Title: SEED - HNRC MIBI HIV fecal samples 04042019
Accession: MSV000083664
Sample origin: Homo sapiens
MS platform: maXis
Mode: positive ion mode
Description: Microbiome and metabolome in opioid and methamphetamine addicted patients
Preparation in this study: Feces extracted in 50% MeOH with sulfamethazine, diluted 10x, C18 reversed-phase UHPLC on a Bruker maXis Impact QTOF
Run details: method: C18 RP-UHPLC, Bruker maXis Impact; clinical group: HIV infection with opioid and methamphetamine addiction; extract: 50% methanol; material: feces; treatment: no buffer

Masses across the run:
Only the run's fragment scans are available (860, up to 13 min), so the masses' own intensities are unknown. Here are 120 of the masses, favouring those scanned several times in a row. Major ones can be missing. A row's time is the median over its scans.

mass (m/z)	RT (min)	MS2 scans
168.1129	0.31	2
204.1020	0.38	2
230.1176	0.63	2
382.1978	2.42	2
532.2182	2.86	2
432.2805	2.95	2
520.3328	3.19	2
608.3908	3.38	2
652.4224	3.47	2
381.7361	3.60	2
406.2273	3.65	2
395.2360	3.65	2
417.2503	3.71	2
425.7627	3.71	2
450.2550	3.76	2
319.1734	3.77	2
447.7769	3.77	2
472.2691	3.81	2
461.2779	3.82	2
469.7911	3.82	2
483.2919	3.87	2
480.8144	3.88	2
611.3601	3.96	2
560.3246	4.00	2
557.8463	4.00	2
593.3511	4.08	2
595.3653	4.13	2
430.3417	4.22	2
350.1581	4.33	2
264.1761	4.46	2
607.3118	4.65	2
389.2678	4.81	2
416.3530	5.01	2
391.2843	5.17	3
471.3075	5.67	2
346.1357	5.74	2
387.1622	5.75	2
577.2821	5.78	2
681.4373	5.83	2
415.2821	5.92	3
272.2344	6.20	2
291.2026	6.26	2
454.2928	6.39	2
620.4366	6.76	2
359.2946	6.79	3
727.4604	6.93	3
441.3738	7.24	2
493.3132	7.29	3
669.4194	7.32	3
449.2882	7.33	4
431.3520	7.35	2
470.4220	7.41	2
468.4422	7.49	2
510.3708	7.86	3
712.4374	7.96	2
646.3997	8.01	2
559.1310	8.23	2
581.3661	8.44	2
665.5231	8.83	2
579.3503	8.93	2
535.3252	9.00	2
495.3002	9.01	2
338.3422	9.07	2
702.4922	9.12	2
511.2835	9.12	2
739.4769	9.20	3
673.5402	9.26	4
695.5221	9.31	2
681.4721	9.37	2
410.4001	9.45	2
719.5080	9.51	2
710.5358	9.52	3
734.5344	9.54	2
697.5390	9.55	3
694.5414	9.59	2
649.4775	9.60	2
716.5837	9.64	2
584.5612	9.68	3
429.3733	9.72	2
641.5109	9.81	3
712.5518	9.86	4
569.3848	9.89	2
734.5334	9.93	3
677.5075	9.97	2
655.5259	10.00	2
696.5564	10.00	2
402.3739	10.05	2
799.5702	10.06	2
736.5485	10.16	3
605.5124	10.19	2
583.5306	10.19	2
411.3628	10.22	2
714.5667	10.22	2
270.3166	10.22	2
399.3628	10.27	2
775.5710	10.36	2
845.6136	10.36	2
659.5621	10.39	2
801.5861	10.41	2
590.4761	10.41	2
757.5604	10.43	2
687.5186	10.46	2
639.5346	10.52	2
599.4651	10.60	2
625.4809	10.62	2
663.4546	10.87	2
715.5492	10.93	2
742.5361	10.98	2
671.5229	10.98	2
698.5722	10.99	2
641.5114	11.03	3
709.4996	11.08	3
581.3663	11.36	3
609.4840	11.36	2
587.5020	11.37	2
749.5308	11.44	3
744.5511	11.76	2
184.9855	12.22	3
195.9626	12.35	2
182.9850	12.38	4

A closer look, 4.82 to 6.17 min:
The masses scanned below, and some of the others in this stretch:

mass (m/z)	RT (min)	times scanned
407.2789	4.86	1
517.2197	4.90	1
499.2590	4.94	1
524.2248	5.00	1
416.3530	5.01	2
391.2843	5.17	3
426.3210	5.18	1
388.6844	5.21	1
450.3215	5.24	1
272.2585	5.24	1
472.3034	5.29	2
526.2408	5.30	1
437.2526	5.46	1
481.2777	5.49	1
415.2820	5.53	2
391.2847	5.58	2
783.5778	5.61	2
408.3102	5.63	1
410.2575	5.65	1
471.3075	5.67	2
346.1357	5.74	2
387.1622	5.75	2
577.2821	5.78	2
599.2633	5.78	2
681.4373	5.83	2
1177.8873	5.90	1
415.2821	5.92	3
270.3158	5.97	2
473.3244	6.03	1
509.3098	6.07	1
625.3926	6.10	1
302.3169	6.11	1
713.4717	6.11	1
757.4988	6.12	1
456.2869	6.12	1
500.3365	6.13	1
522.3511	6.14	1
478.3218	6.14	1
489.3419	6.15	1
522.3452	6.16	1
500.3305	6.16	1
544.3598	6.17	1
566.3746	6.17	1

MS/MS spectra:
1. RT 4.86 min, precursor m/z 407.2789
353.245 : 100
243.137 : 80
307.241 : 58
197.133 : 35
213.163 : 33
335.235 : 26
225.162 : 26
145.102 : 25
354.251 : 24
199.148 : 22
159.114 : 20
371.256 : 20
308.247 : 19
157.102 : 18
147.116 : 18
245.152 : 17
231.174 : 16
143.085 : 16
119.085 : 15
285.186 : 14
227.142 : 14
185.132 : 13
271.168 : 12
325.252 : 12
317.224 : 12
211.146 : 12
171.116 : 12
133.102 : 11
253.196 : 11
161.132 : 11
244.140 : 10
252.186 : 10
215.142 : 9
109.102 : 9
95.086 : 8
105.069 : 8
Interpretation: [M+H]+ of C24H38O5, probably 3-alpha-7-beta-12-keto, CC(CCC(=O)O)C1CCC2C3C(O)CC4CC(O)CCC4(C)C3CC(=O)C12C.

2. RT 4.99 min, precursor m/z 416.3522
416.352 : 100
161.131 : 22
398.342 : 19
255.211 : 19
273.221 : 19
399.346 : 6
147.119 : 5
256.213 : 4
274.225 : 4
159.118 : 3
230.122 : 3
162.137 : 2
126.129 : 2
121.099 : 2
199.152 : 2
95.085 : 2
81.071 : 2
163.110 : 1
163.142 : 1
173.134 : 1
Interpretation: Composition C27H46NO2+; not identified further. Estimated probability 0.98. Class: Steroids and steroid derivatives. This scan alone may not settle the call.
Fragment ions: 81.071 C6H9+ | 95.085 C7H11+ | 159.118 C12H15+ | 255.211 C19H27+ | 273.221 C19H29O+ | 398.342 C27H44NO+ | 416.352 precursor

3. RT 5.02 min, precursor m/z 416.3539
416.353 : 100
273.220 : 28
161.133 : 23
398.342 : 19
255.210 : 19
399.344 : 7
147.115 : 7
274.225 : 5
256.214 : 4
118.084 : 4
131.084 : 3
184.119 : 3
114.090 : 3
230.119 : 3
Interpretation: Likely Tomatidine, CC1CCC2(NC1)OC1CC3C4CCC5CC(O)CCC5(C)C4CCC3(C)C1C2C or a close isomer (C27H45NO2, [M+H]+). Estimated probability 0.82. Class: Steroids and steroid derivatives. This scan alone may not settle the call.
Fragment ions: 161.133 C12H17+ | 255.210 C19H27+ | 273.220 C19H29O+ | 398.342 C27H44NO+ | 416.353 precursor
Chance of each structure for C27H45NO2 [M+H]+: Tomatidine, CC1CCC2(NC1)OC1CC3C4CCC5CC(O)CCC5(C)C4CCC3(C)C1C2C, p=0.47 | COC1CCC2C(CCC3C2CCC2(C)C3CC3OC4(CCC(C)CN4)C(C)C32)C1, p=0.07 | CC1=C(CCC(C)CN)OC2CC3C4CCC5CC(O)CCC5(C)C4CCC3(C)C12, p=0.04 | CC1CCC2(NC1)OC1CC3C4CCC5CCCCC5(C)C4CCC3(C)C1(O)C2C (in silico), p=0.03 | something else, p=0.39

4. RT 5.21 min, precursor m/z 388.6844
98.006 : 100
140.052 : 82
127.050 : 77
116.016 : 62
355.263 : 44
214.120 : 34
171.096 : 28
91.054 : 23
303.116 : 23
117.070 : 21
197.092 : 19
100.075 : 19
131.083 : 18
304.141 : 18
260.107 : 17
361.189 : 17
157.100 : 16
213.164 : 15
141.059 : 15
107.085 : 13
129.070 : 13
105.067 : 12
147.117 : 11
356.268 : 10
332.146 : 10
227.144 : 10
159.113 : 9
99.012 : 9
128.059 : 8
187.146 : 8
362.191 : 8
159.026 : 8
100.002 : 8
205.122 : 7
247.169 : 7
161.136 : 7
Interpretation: Low-mass fragments fit 157.100 C12H13+, 147.117 C11H15+, 129.070 C10H9+, 127.050 C5H7N2O2+, 117.070 C9H9+, 107.085 C8H11+, 100.002 C3H2NO3+, 91.054 C7H7+. Commonly read as 91.054 (benzyl or tropylium), though other structures fit. No confident formula. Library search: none.

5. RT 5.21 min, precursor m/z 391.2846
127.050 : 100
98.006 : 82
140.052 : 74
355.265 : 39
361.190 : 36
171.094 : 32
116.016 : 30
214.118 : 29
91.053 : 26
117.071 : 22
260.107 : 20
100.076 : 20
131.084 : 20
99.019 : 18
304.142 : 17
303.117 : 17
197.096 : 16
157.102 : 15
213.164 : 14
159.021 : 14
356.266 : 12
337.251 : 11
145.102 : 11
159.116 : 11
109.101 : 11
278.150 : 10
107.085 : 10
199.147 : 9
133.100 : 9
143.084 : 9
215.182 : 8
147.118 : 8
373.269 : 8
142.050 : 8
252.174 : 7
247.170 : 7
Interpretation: Ion formula probably C24H39O4+. Much of the strong signal is not assigned to this ion.

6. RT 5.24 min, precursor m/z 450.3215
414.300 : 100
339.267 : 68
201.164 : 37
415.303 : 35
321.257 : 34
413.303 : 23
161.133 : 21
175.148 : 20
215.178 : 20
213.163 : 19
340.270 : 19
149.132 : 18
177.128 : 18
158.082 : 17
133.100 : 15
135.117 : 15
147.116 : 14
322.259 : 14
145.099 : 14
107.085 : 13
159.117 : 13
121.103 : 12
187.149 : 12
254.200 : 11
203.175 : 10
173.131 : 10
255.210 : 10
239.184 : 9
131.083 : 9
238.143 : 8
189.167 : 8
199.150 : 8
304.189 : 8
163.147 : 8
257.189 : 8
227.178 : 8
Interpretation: [M+H]+ of C26H43NO5, probably Glycoursodeoxycholic acid, CC(CCC(=O)NCC(=O)O)C1CCC2C3C(O)CC4CC(O)CCC4(C)C3CCC12C. Estimated probability 0.82. Class: Steroids and steroid derivatives.
Fragment ions: 107.085 C8H11+ | 135.117 C10H15+ | 147.116 C11H15+ | 149.132 C11H17+ | 158.082 C7H12NO3+ (piece *C(C)CCC(=O)NCC(=O)O) | 159.117 C12H15+ | 161.133 C12H17+ | 163.147 C12H19+ | 175.148 C13H19+ | 177.128 C12H17O+ | 187.149 C14H19+ | 201.164 C15H21+ | 213.163 C16H21+ | 215.178 C16H23+ | 227.178 C17H23+ | 238.143 C13H20NO3+ | 255.210 C19H27+ | 257.189 C18H25O+ | 304.189 C18H26NO3+ | 321.257 C24H33+ | 339.267 C24H35O+ | 414.300 C26H40NO3+
Chance of each structure for C26H43NO5 [M+H]+: Glycoursodeoxycholic acid, CC(CCC(=O)NCC(=O)O)C1CCC2C3C(O)CC4CC(O)CCC4(C)C3CCC12C, p=0.82 | glycodeoxycholic acid, CC(CCC(=O)NCC(=O)O)C1CCC2C3CCC4CC(O)CCC4(C)C3CC(O)C12C, p=0.03 | something else, p=0.15

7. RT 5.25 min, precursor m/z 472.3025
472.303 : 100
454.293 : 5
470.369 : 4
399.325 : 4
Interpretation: Comes out with scan 6, and together they fit one molecule, C26H43NO5, as [M+H]+ there and [M+Na]+ here. That would make the ion C26H43NNaO5+.

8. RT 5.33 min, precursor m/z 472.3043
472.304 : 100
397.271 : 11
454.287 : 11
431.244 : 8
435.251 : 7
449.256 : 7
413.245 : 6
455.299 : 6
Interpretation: Appears at about the same time as scan 6, and the two masses fit one molecule, C26H43NO5, as [M+H]+ there and [M+Na]+ here. Going by this scan only: [M+Na]+ of C26H43NO5; best candidate, uncertain: glycodeoxycholic acid, CC(CCC(=O)NCC(=O)O)C1CCC2C3CCC4CC(O)CCC4(C)C3CC(O)C12C.

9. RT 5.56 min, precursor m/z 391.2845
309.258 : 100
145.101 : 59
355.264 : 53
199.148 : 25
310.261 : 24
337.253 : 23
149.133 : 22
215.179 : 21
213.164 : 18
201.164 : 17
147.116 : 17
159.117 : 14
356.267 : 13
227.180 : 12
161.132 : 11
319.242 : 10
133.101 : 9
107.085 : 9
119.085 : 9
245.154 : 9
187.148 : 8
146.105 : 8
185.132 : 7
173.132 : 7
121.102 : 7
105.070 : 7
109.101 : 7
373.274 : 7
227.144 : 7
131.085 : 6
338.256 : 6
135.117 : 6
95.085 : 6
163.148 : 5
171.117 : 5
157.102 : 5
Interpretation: 12-Ketolithocholic acid, C24H38O4, [M+H]+, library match (level 2). SMILES CC(CCC(=O)O)C1CCC2C3CCC4CC(O)CCC4(C)C3CC(=O)C12C Regioisomers cannot be ruled out by MS2. Belongs to Lipids and lipid-like molecules > Steroids and steroid derivatives.
Fragment ions: 95.085 C7H11+ | 105.070 C8H9+ | 107.085 C8H11+ | 109.101 C8H13+ | 119.085 C9H11+ | 121.102 C9H13+ | 131.085 C10H11+ | 133.101 C10H13+ | 135.117 C10H15+ | 145.101 C11H13+ | 147.116 C11H15+ | 149.133 C11H17+ | 157.102 C12H13+ | 159.117 C12H15+ | 161.132 C12H17+ | 163.148 C12H19+ | 171.117 C13H15+ | 173.132 C13H17+ | 185.132 C14H17+ | 187.148 C14H19+ | 199.148 C15H19+ | 201.164 C15H21+ | 213.164 C16H21+ | 215.179 C16H23+ | 227.180 C17H23+ | 245.154 C16H21O2+ | 309.258 C23H33+ | 319.242 C24H31+ | 337.253 C24H33O+ | 355.264 C24H35O2+ | 373.274 C24H37O3+

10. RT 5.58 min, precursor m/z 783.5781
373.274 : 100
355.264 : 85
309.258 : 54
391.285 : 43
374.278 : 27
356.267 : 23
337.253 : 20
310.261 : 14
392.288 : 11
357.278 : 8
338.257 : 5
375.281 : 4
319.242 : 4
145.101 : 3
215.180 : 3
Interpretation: Ion formula probably C48H79O8+. This spectrum alone may not be enough to confirm it. Estimated probability 0.67.
Fragment ions: 309.258 C23H33+ | 337.253 C24H33O+ | 355.264 C24H35O2+ | 357.278 C24H37O2+ | 373.274 C24H37O3+ | 391.285 C24H39O4+
Chance of each structure for C48H78O8 [M+H]+: CC(CCC(=O)O)C1CCC2C3C(O)CC4CC(OC(=O)CCC(C)C5CCC6C7C(O)CC8CC(O)CCC8(C)C7CC(O)C56C)CCC4(C)C3CCC12C, p=0.24 | CC(CCC(=O)OC1CCC2(C)C(C1)CC(O)C1C2CC(O)C2(C)C(C(C)CCC(=O)O)CCC12)C1CCC2C3CCC4CC(O)CCC4(C)C3CC(O)C12C, p=0.06 | CC(CCC(=O)OC1CCC2(C)C(C1)CC(O)C1C2CC(O)C2(C)C(C(C)CCC(=O)O)CCC12)C1CCC2C3C(O)CC4CC(O)CCC4(C)C3CCC12C, p=0.05 | something else, p=0.65

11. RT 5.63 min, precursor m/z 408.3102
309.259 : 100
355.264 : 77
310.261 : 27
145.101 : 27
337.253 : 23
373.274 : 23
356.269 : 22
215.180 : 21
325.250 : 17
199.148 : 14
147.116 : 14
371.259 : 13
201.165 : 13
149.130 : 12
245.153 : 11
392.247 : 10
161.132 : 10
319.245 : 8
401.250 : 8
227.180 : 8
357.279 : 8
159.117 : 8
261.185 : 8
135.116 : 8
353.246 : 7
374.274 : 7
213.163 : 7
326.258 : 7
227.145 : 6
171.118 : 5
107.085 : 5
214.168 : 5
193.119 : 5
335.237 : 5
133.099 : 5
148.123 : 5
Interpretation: Elutes with scan 9, and the two masses fit one molecule, C24H38O4, as [M+H]+ there and [M+NH4]+ here. [M+NH4]+ of C24H38O4; best candidate, uncertain: 12-Ketolithocholic acid, CC(CCC(=O)O)C1CCC2C3CCC4CC(O)CCC4(C)C3CC(=O)C12C. Estimated probability 0.55. Class: Steroids and steroid derivatives.
Fragment ions: 107.085 C8H11+ | 135.116 C10H15+ | 145.101 C11H13+ | 147.116 C11H15+ | 159.117 C12H15+ | 161.132 C12H17+ | 199.148 C15H19+ | 201.165 C15H21+ | 213.163 C16H21+ | 215.180 C16H23+ | 261.185 C17H25O2+ | 309.259 C23H33+ | 337.253 C24H33O+ | 355.264 C24H35O2+ | 373.274 C24H37O3+
Chance of each structure for C24H38O4 [M+NH4]+: 12-Ketolithocholic acid, CC(CCC(=O)O)C1CCC2C3CCC4CC(O)CCC4(C)C3CC(=O)C12C, p=0.55 | 7beta-Hydroxy-12-oxo-5beta-cholan-24-oic Acid, CC(CCC(=O)O)C1CCC2C3C(O)CC4CCCCC4(C)C3CC(=O)C12C, p=0.07 | 3a,7k-chenodeoxy-cholic-acid, CC(CCC(=O)O)C1CCC2C3C(=O)CC4CC(O)CCC4(C)C3CCC12C, p=0.06 | something else, p=0.32

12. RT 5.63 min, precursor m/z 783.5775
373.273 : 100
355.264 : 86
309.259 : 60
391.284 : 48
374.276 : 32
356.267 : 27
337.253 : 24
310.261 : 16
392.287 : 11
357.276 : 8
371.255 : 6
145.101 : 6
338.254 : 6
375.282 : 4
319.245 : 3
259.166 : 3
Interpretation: Ion formula probably C48H79O8+. This spectrum alone may not be enough to confirm it. Estimated probability 0.63.
Fragment ions: 145.101 C11H13+ | 309.259 C23H33+ | 337.253 C24H33O+ | 355.264 C24H35O2+ | 373.273 C24H37O3+ | 391.284 C24H39O4+
Chance of each structure for C48H78O8 [M+H]+: CC(CCC(=O)O)C1CCC2C3C(O)CC4CC(OC(=O)CCC(C)C5CCC6C7C(O)CC8CC(O)CCC8(C)C7CC(O)C56C)CCC4(C)C3CCC12C, p=0.20 | CC(CCC(=O)OC1CCC2(C)C(C1)CC(O)C1C2CC(O)C2(C)C(C(C)CCC(=O)O)CCC12)C1CCC2C3CCC4CC(O)CCC4(C)C3CC(O)C12C, p=0.05 | CC(CCC(=O)OC1CCC2(C)C(C1)CC(O)C1C2CC(O)C2(C)C(C(C)CCC(=O)O)CCC12)C1CCC2C3C(O)CC4CC(O)CCC4(C)C3CCC12C, p=0.04 | something else, p=0.71

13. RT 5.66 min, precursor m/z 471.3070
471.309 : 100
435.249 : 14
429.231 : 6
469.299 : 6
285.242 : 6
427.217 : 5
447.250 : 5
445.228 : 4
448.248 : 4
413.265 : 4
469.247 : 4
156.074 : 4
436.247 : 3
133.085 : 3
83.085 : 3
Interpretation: Composition C27H44NaO5+; not identified further. This ion alone may not settle the call.

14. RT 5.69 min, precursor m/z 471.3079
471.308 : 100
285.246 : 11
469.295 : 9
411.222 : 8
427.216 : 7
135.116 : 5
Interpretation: Composition C27H44NaO5+; not identified further. This ion alone may not settle the call.

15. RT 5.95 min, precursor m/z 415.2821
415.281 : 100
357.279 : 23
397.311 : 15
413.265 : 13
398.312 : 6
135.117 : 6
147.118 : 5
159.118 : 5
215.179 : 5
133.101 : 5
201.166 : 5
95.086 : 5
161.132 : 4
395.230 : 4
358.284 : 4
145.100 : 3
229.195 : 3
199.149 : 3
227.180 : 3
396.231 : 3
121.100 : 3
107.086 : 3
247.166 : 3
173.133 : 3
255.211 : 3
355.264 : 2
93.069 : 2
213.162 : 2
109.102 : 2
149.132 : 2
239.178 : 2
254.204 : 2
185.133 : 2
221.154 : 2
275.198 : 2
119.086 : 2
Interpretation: Likely ChenoDeoxyCholic acid, CC(CCC(=O)O)C1CCC2C3C(O)CC4CC(O)CCC4(C)C3CCC12C or a close isomer (C24H40O4, [M+Na]+). Estimated probability 0.72. Class: Steroids and steroid derivatives.
Fragment ions: 93.069 C7H9+ | 95.086 C7H11+ | 107.086 C8H11+ | 109.102 C8H13+ | 119.086 C9H11+ | 133.101 C10H13+ | 135.117 C10H15+ | 149.132 C11H17+ | 161.132 C12H17+ | 173.133 C13H17+ | 185.133 C14H17+ | 199.149 C15H19+ | 215.179 C16H23+ | 221.154 C14H21O2+ | 227.180 C17H23+ | 229.195 C17H25+ | 247.166 C14H24NaO2+ | 255.211 C19H27+ | 275.198 C16H28NaO2+ | 355.264 C24H35O2+ | 357.279 C24H37O2+ | 415.281 precursor

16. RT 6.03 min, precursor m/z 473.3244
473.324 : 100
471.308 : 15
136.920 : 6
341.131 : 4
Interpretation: Composition C27H46NaO5+; not identified further. This scan alone may not settle the call.

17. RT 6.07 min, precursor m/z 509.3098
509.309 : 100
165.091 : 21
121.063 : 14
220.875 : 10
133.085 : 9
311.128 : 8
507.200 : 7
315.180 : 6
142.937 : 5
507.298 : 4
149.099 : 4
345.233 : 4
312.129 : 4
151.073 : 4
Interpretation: Likely formula C26H46O8 ([M+Na]+, ion C26H46NaO8+). This ion alone may not settle the call. Estimated probability 0.77.
Fragment ions: 121.063 C6H10NaO+ | 133.085 C6H13O3+ | 151.073 C7H12NaO2+ | 165.091 C10H13O2+ | 315.180 C16H27O6+ | 509.309 precursor

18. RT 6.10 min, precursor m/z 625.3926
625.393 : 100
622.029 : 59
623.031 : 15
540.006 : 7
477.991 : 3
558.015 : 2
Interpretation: Ion formula probably C34H57O10+. This spectrum alone may not be enough to confirm it.

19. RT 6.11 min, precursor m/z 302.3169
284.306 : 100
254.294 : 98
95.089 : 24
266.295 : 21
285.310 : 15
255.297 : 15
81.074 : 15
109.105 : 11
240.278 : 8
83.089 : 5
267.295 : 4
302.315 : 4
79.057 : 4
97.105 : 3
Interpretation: Mass differences fit H2O to 284.306, 2 H2O to 266.295. No confident formula. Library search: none.

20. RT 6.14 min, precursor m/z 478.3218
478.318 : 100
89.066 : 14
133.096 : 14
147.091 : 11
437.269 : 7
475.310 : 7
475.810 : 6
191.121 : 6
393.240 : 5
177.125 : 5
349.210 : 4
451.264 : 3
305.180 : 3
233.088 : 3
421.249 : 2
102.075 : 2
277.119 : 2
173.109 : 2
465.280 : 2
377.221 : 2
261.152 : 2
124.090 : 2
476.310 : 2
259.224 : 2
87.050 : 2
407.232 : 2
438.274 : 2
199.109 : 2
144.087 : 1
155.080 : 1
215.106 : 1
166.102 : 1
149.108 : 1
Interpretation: Low-mass fragments fit 149.108 C9H13N2+, 147.091 C9H11N2+. No confident formula. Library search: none.

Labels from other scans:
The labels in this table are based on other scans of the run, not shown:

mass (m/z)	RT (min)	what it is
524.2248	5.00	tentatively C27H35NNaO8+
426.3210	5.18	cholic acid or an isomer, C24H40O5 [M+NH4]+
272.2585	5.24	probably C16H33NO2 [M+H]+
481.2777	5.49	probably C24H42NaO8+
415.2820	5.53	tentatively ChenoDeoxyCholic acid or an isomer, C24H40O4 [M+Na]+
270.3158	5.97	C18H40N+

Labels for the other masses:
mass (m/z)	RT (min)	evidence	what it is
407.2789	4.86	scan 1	likely 3-alpha-7-beta-12-keto, C24H38O5 [M+H]+
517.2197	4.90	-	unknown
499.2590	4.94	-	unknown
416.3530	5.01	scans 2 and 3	likely Tomatidine or an isomer, C27H45NO2 [M+H]+
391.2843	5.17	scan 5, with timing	probably [M+H-H2O]+ of the molecule that gives 426.3210 (cholic acid or an isomer)
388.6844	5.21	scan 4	unknown
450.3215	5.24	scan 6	likely Glycoursodeoxycholic acid, C26H43NO5 [M+H]+
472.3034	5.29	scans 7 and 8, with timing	tentatively glycodeoxycholic acid, C26H43NO5 [M+Na]+, though it may just be [M+Na]+ of the molecule that gives 450.3215 (likely Glycoursodeoxycholic acid)
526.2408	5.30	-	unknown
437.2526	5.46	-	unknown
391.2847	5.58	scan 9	putatively 12-Ketolithocholic acid, C24H38O4 [M+H]+
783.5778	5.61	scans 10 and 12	tentatively C48H79O8+
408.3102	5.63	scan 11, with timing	probably [M+NH4]+ of the molecule that gives 391.2847 (putatively 12-Ketolithocholic acid)
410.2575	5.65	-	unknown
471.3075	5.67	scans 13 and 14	probably C27H44NaO5+
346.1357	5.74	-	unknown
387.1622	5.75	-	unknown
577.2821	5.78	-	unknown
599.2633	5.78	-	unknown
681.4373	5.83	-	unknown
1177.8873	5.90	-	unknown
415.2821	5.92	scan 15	likely ChenoDeoxyCholic acid or an isomer, C24H40O4 [M+Na]+
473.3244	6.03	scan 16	probably C27H46NaO5+
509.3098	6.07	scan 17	probably C26H46O8 [M+Na]+
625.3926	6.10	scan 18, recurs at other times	tentatively C34H57O10+ (perhaps background, or a peak's tail)
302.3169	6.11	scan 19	unknown
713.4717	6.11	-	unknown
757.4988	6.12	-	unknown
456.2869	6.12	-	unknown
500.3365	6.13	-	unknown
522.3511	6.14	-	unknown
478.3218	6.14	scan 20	unknown
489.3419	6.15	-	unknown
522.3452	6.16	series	probably an ethoxylated polymer, in a series with steps of C2H4O
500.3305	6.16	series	probably an ethoxylated polymer, in a series with steps of C2H4O
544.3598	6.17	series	probably an ethoxylated polymer, in a series with steps of C2H4O
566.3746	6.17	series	probably an ethoxylated polymer, in a series with steps of C2H4O

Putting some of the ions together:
- At 5.18 min, 2 masses probably come from one molecule, cholic acid or an isomer (C24H40O5): 426.3210 [M+NH4]+ and 391.2843 [M+H-H2O]+.
- At 5.58 min, 2 masses probably come from one molecule, putatively 12-Ketolithocholic acid (C24H38O4): 391.2847 [M+H]+ and 408.3102 [M+NH4]+.